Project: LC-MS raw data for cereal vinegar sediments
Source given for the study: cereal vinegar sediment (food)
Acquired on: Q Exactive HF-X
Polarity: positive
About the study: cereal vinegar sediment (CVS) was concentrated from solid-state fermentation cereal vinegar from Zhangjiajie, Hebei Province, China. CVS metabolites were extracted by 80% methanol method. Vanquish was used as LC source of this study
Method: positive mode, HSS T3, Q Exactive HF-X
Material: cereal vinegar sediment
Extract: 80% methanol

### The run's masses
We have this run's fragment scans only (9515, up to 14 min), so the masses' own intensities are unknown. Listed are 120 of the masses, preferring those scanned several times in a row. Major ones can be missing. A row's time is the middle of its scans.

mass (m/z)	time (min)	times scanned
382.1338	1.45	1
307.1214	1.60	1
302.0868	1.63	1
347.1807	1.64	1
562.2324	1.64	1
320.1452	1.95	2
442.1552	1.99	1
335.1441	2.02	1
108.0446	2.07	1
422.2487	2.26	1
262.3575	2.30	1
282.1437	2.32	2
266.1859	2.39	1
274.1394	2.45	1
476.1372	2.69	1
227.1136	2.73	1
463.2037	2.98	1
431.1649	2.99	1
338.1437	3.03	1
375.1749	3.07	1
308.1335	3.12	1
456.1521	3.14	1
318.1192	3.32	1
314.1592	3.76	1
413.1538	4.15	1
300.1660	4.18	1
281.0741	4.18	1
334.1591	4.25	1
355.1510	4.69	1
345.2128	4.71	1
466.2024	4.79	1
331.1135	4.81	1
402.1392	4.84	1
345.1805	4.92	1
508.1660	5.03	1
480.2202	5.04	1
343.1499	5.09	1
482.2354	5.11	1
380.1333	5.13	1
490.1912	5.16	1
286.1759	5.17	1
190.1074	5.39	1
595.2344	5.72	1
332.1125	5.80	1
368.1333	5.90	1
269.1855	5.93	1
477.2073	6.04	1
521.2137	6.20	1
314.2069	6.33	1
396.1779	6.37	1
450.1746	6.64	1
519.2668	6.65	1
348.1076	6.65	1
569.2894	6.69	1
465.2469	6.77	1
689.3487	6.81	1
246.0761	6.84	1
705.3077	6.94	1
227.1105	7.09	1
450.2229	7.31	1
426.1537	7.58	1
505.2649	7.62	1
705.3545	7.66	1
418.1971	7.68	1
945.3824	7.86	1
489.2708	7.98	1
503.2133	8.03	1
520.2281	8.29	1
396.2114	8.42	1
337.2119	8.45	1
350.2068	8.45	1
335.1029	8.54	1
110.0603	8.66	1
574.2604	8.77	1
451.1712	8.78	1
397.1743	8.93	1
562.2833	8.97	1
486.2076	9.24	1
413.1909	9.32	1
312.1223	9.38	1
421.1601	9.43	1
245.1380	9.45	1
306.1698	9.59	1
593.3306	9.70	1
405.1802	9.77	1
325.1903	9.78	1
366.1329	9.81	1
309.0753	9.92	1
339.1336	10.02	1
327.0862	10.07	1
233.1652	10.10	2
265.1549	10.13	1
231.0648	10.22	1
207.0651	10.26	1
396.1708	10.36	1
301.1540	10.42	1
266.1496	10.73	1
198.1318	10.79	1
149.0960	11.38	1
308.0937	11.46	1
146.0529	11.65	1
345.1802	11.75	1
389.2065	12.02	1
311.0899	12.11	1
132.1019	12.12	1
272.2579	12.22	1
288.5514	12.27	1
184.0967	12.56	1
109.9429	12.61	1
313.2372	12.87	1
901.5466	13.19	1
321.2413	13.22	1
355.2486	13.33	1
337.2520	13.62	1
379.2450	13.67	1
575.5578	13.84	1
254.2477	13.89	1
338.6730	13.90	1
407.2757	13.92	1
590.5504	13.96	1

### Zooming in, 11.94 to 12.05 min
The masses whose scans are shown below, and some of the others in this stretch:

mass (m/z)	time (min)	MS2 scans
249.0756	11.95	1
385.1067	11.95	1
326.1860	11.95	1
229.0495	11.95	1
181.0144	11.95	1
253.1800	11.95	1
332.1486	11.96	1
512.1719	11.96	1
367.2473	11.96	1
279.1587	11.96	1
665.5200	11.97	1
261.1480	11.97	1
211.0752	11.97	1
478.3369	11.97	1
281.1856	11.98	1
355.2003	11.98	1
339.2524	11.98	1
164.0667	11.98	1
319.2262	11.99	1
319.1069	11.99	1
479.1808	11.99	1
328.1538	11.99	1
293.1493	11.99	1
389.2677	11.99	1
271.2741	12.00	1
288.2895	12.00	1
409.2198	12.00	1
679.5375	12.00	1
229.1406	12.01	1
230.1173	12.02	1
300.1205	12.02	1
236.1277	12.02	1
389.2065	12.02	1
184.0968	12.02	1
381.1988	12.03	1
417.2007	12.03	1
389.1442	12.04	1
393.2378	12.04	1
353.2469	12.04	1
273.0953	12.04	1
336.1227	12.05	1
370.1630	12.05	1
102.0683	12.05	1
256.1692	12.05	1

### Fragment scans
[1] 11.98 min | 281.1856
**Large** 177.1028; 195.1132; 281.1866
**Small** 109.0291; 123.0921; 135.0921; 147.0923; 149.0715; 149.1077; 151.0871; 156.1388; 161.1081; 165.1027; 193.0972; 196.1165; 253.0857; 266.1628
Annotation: The ion is C15H25N2O3+.
Peak formulas, by exact mass: 123.0921 = C7H11N2+; 135.0921 = C8H11N2+; 149.1077 = C9H13N2+; 177.1028 = C10H13N2O+; 195.1132 = C10H15N2O2+ loss of C5H10O; 281.1866 = C15H25N2O3+ precursor

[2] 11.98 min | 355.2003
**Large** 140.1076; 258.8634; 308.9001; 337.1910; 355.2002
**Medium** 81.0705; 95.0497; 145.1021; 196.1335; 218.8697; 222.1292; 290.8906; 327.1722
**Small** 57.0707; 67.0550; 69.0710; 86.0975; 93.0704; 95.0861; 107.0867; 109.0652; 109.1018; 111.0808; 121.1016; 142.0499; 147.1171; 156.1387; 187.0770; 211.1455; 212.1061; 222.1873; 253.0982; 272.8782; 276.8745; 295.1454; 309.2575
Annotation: Losses from the precursor: H2O to 337.1910. By mass alone: 156.1387 C9H18NO+, 147.1171 C11H15+, 145.1021 C11H13+, 140.1076 C8H14NO+, 121.1016 C9H13+, 111.0808 C7H11O+, 109.1018 C8H13+, 109.0652 C7H9O+, 95.0861 C7H11+, 95.0497 C6H7O+, 93.0704 C7H9+, 81.0705 C6H9+, 67.0550 C5H7+, 57.0707 C4H9+. Formula: undetermined. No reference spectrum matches.

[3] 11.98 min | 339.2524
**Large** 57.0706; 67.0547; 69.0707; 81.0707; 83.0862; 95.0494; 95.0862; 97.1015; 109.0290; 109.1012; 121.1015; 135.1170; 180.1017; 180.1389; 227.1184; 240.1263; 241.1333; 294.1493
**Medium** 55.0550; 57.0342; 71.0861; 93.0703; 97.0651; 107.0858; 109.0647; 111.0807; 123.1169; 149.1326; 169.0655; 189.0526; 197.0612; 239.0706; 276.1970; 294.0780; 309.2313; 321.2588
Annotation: Candidate ion formulas, none certain: C20H35O4+ 0.67. Top candidate: [M+H]+ of C20H34O4. Assuming C20H35O4+: fragments: 149.1326 C11H17+, 135.1170 C10H15+, 123.1169 C9H15+, 121.1015 C9H13+, 111.0807 C7H11O+, 109.1012 C8H13+, 109.0647 C7H9O+, 109.0290 C6H5O2+, 107.0858 C8H11+, 97.1015 C7H13+, 97.0651 C6H9O+, 95.0862 C7H11+, 95.0494 C6H7O+, 93.0703 C7H9+, 83.0862 C6H11+, 81.0707 C6H9+, 71.0861 C5H11+, 69.0707 C5H9+, 67.0547 C5H7+, 57.0706 C4H9+, 57.0342 C3H5O+, 55.0550 C4H7+. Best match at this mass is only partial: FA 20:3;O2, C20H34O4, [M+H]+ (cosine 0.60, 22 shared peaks).

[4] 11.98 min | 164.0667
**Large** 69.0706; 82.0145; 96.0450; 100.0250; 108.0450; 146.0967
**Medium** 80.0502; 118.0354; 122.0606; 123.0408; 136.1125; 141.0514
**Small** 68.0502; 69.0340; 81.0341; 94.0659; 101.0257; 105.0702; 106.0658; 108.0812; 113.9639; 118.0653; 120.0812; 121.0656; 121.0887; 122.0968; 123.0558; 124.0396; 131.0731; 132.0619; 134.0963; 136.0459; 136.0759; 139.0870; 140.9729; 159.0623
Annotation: By mass alone: 96.0450 C5H6NO+. Formula: undetermined. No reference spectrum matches.

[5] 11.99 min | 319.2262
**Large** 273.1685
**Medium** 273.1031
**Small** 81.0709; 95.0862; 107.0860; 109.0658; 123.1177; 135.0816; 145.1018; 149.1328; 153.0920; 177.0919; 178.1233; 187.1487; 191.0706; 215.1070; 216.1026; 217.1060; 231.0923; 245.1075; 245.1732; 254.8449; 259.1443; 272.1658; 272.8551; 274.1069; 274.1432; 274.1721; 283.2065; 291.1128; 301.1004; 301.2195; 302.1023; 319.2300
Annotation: The ion is C20H31O3+. A better scan would help confirm this. Some main peaks are unassigned, so the spectrum may be mixed.

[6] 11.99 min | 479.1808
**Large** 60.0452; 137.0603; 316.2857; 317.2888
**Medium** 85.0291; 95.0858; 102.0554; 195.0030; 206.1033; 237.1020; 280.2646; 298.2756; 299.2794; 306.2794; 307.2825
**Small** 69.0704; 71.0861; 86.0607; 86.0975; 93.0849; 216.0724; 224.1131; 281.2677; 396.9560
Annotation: By mass alone: 102.0554 C4H8NO2+, 95.0858 C7H11+, 86.0607 C4H8NO+, 85.0291 C4H5O2+, 71.0861 C5H11+, 69.0704 C5H9+, 60.0452 C2H6NO+. Formula: undetermined. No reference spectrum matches.

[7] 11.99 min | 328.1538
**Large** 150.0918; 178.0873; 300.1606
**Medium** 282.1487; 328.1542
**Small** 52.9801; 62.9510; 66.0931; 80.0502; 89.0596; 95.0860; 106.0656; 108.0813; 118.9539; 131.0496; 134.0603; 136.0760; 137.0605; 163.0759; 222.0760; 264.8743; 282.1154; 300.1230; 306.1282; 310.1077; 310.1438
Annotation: The ion is C19H22NO4+.
Peak formulas, by exact mass: 80.0502 = C5H6N+; 106.0656 = C7H8N+; 108.0813 = C7H10N+; 131.0496 = C9H7O+; 150.0918 = C9H12NO+; 163.0759 = C10H11O2+; 178.0873 = C10H12NO2+; 300.1606 = C18H22NO3+ loss of CO; 328.1542 = C19H22NO4+ precursor

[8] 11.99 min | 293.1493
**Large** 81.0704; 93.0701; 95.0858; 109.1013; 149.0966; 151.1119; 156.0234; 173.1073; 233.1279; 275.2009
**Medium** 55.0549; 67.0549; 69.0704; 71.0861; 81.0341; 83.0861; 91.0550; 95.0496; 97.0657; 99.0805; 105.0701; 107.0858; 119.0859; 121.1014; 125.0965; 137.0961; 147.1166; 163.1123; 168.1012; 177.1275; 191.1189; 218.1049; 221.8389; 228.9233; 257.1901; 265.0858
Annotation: Ion formula probably C15H21N2O4+. A better scan would help confirm this.
Peak formulas, by exact mass: 55.0549 = C4H7+; 67.0549 = C5H7+; 69.0704 = C5H9+; 71.0861 = C5H11+; 81.0341 = C5H5O+; 81.0704 = C6H9+; 83.0861 = C6H11+; 91.0550 = C7H7+; 93.0701 = C7H9+; 95.0496 = C6H7O+; 95.0858 = C7H11+; 97.0657 = C6H9O+; 99.0805 = C6H11O+; 105.0701 = C8H9+; 107.0858 = C8H11+; 109.1013 = C8H13+; 119.0859 = C9H11+; 121.1014 = C9H13+; 125.0965 = C8H13O+; 137.0961 = C9H13O+; 147.1166 = C11H15+; 149.0966 = C10H13O+; 151.1119 = C10H15O+; 163.1123 = C11H15O+; 173.1073 = C11H13N2+; 177.1275 = C12H17O+; 191.1189 = C11H15N2O+

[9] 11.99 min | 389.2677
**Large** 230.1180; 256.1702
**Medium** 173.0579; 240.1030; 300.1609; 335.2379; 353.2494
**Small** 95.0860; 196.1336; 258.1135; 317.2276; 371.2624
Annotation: Ion formula probably C24H37O4+. Some main peaks are unassigned, so the spectrum may be mixed.

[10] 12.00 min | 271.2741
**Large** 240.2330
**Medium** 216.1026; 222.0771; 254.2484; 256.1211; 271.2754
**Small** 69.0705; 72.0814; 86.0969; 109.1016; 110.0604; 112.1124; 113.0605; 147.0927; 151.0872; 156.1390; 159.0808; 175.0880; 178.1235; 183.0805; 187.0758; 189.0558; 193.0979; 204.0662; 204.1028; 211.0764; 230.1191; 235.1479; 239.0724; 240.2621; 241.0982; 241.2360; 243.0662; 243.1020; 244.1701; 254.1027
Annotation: C16H35N2O+; most likely C16H34N2O as [M+H]+. No structure assigned.
Peak formulas, by exact mass: 240.2330 = C15H30NO+ loss of CH5N; 254.2484 = C16H32NO+ loss of NH3; 271.2754 = C16H35N2O+ precursor

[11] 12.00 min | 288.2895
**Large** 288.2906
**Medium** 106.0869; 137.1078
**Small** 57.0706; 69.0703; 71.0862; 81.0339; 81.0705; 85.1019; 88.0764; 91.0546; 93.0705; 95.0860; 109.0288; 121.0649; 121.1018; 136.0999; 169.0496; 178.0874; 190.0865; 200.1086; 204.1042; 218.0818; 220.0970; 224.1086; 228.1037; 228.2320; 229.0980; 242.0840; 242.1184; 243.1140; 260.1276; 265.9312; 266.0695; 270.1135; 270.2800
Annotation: The ion is C17H38NO2+.

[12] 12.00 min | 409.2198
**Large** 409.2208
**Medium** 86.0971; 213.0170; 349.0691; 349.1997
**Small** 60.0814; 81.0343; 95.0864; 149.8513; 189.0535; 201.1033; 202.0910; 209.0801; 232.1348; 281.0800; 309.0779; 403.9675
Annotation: Losses from the precursor: C2H4O2 to 349.1997. By mass alone: 95.0864 C7H11+, 86.0971 C5H12N+, 81.0343 C5H5O+, 60.0814 C3H10N+. Often a marker: 86.0971 (leucine or isoleucine immonium); isomers are possible. Formula: undetermined. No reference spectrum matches.

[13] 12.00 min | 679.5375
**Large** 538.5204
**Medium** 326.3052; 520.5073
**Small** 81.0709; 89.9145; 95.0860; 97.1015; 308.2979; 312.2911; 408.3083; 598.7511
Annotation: Likely the lipid PE-Cer 34:0;O3 (C36H75N2O7P, [M+H]+).
Peak formulas, by exact mass: 95.0860 = C7H11+; 312.2911 = C19H38NO2+; 538.5204 = C34H68NO3+

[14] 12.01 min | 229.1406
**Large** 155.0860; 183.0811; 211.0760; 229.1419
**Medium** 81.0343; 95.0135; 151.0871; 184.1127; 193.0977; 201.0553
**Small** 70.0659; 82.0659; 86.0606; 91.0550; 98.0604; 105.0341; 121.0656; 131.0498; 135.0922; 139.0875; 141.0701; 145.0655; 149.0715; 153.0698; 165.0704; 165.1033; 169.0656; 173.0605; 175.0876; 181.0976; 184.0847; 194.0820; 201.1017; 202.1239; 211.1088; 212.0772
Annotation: Formula: undetermined. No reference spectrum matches.

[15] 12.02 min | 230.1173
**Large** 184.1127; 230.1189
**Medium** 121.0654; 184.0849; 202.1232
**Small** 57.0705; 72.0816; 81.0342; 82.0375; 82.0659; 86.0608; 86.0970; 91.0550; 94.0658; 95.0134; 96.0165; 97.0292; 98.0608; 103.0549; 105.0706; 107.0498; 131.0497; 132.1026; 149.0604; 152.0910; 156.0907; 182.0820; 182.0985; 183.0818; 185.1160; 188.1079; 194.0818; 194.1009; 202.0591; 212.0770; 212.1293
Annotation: The ion is C14H16NO2+.
Peak formulas, by exact mass: 72.0816 = C4H10N+; 81.0342 = C5H5O+; 82.0659 = C5H8N+; 86.0608 = C4H8NO+; 91.0550 = C7H7+; 94.0658 = C6H8N+; 95.0134 = C5H3O2+; 98.0608 = C5H8NO+; 103.0549 = C8H7+; 107.0498 = C7H7O+; 121.0654 = C8H9O+; 131.0497 = C9H7O+ loss of C5H9NO; 184.1127 = C13H14N+ loss of CH2O2; 202.1232 = C13H16NO+ loss of CO; 230.1189 = C14H16NO2+ precursor

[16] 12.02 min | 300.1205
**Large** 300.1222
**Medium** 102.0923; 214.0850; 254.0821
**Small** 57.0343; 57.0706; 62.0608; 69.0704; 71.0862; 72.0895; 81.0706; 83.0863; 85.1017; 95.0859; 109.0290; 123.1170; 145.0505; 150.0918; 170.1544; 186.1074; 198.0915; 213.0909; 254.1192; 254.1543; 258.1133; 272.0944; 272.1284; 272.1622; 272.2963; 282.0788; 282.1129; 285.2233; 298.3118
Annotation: By mass alone: 150.0918 C9H12NO+, 145.0505 C6H9O4+, 123.1170 C9H15+, 109.0290 C6H5O2+, 102.0923 C5H12NO+, 95.0859 C7H11+, 85.1017 C6H13+, 83.0863 C6H11+, 81.0706 C6H9+, 71.0862 C5H11+, 69.0704 C5H9+, 62.0608 C2H8NO+, 57.0706 C4H9+, 57.0343 C3H5O+. Formula: undetermined. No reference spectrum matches.

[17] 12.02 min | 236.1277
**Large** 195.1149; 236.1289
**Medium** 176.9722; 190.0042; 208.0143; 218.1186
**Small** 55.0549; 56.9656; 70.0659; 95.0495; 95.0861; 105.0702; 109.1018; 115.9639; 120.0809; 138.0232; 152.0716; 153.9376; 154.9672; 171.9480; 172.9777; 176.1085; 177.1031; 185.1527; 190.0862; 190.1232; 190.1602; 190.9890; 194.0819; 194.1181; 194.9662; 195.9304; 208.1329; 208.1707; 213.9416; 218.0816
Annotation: Ion formula probably C13H18NO3+. Another ion of the same compound would help confirm this.

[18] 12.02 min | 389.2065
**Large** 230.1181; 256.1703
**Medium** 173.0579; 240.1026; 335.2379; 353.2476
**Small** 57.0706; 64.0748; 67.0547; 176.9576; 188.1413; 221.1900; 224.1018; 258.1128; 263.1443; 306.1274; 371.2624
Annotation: By mass alone: 67.0547 C5H7+, 57.0706 C4H9+. Candidate ion formulas, none certain: C21H29N2O5+ 0.33. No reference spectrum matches.

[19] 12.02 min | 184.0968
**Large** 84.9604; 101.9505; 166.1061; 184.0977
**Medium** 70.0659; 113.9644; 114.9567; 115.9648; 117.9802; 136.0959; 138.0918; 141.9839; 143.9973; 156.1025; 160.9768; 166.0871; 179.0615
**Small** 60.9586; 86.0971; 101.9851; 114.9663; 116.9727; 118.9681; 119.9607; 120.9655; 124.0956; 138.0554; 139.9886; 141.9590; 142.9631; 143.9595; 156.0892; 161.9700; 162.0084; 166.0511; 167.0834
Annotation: Ion formula probably C9H14NO3+.

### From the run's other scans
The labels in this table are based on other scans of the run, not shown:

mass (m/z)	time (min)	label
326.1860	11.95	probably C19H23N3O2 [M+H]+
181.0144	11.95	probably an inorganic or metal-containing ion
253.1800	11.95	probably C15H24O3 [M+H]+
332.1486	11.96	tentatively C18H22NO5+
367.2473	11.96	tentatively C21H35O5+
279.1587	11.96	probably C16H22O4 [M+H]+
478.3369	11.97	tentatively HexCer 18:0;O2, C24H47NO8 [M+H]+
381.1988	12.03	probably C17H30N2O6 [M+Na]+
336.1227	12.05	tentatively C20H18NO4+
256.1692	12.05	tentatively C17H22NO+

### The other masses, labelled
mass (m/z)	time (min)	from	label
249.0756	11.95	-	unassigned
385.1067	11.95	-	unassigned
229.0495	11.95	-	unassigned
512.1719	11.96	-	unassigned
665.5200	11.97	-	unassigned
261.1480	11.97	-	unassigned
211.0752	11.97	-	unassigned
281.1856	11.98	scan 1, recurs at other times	C15H25N2O3+ (perhaps background, or a peak's tail)
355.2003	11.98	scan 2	unassigned
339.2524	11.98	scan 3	unassigned
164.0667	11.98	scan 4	unassigned
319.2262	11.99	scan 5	probably C20H31O3+ (the spectrum may be mixed)
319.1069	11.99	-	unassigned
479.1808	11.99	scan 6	unassigned
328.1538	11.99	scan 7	C19H22NO4+
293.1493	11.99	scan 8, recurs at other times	tentatively C15H21N2O4+ (perhaps background, or a peak's tail)
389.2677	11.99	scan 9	tentatively C24H37O4+ (the spectrum may be mixed)
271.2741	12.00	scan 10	probably C16H34N2O [M+H]+
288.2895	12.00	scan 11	probably C17H38NO2+
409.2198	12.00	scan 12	unassigned
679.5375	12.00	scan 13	likely PE-Cer 34:0;O3, C36H75N2O7P [M+H]+
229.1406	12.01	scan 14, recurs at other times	unassigned (perhaps background, or a peak's tail)
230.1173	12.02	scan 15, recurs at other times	C14H16NO2+ (perhaps background, or a peak's tail)
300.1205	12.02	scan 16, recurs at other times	unassigned (perhaps background, or a peak's tail)
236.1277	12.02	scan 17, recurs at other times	tentatively C13H18NO3+ (perhaps background, or a peak's tail)
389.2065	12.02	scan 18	unassigned
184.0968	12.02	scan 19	tentatively C9H14NO3+
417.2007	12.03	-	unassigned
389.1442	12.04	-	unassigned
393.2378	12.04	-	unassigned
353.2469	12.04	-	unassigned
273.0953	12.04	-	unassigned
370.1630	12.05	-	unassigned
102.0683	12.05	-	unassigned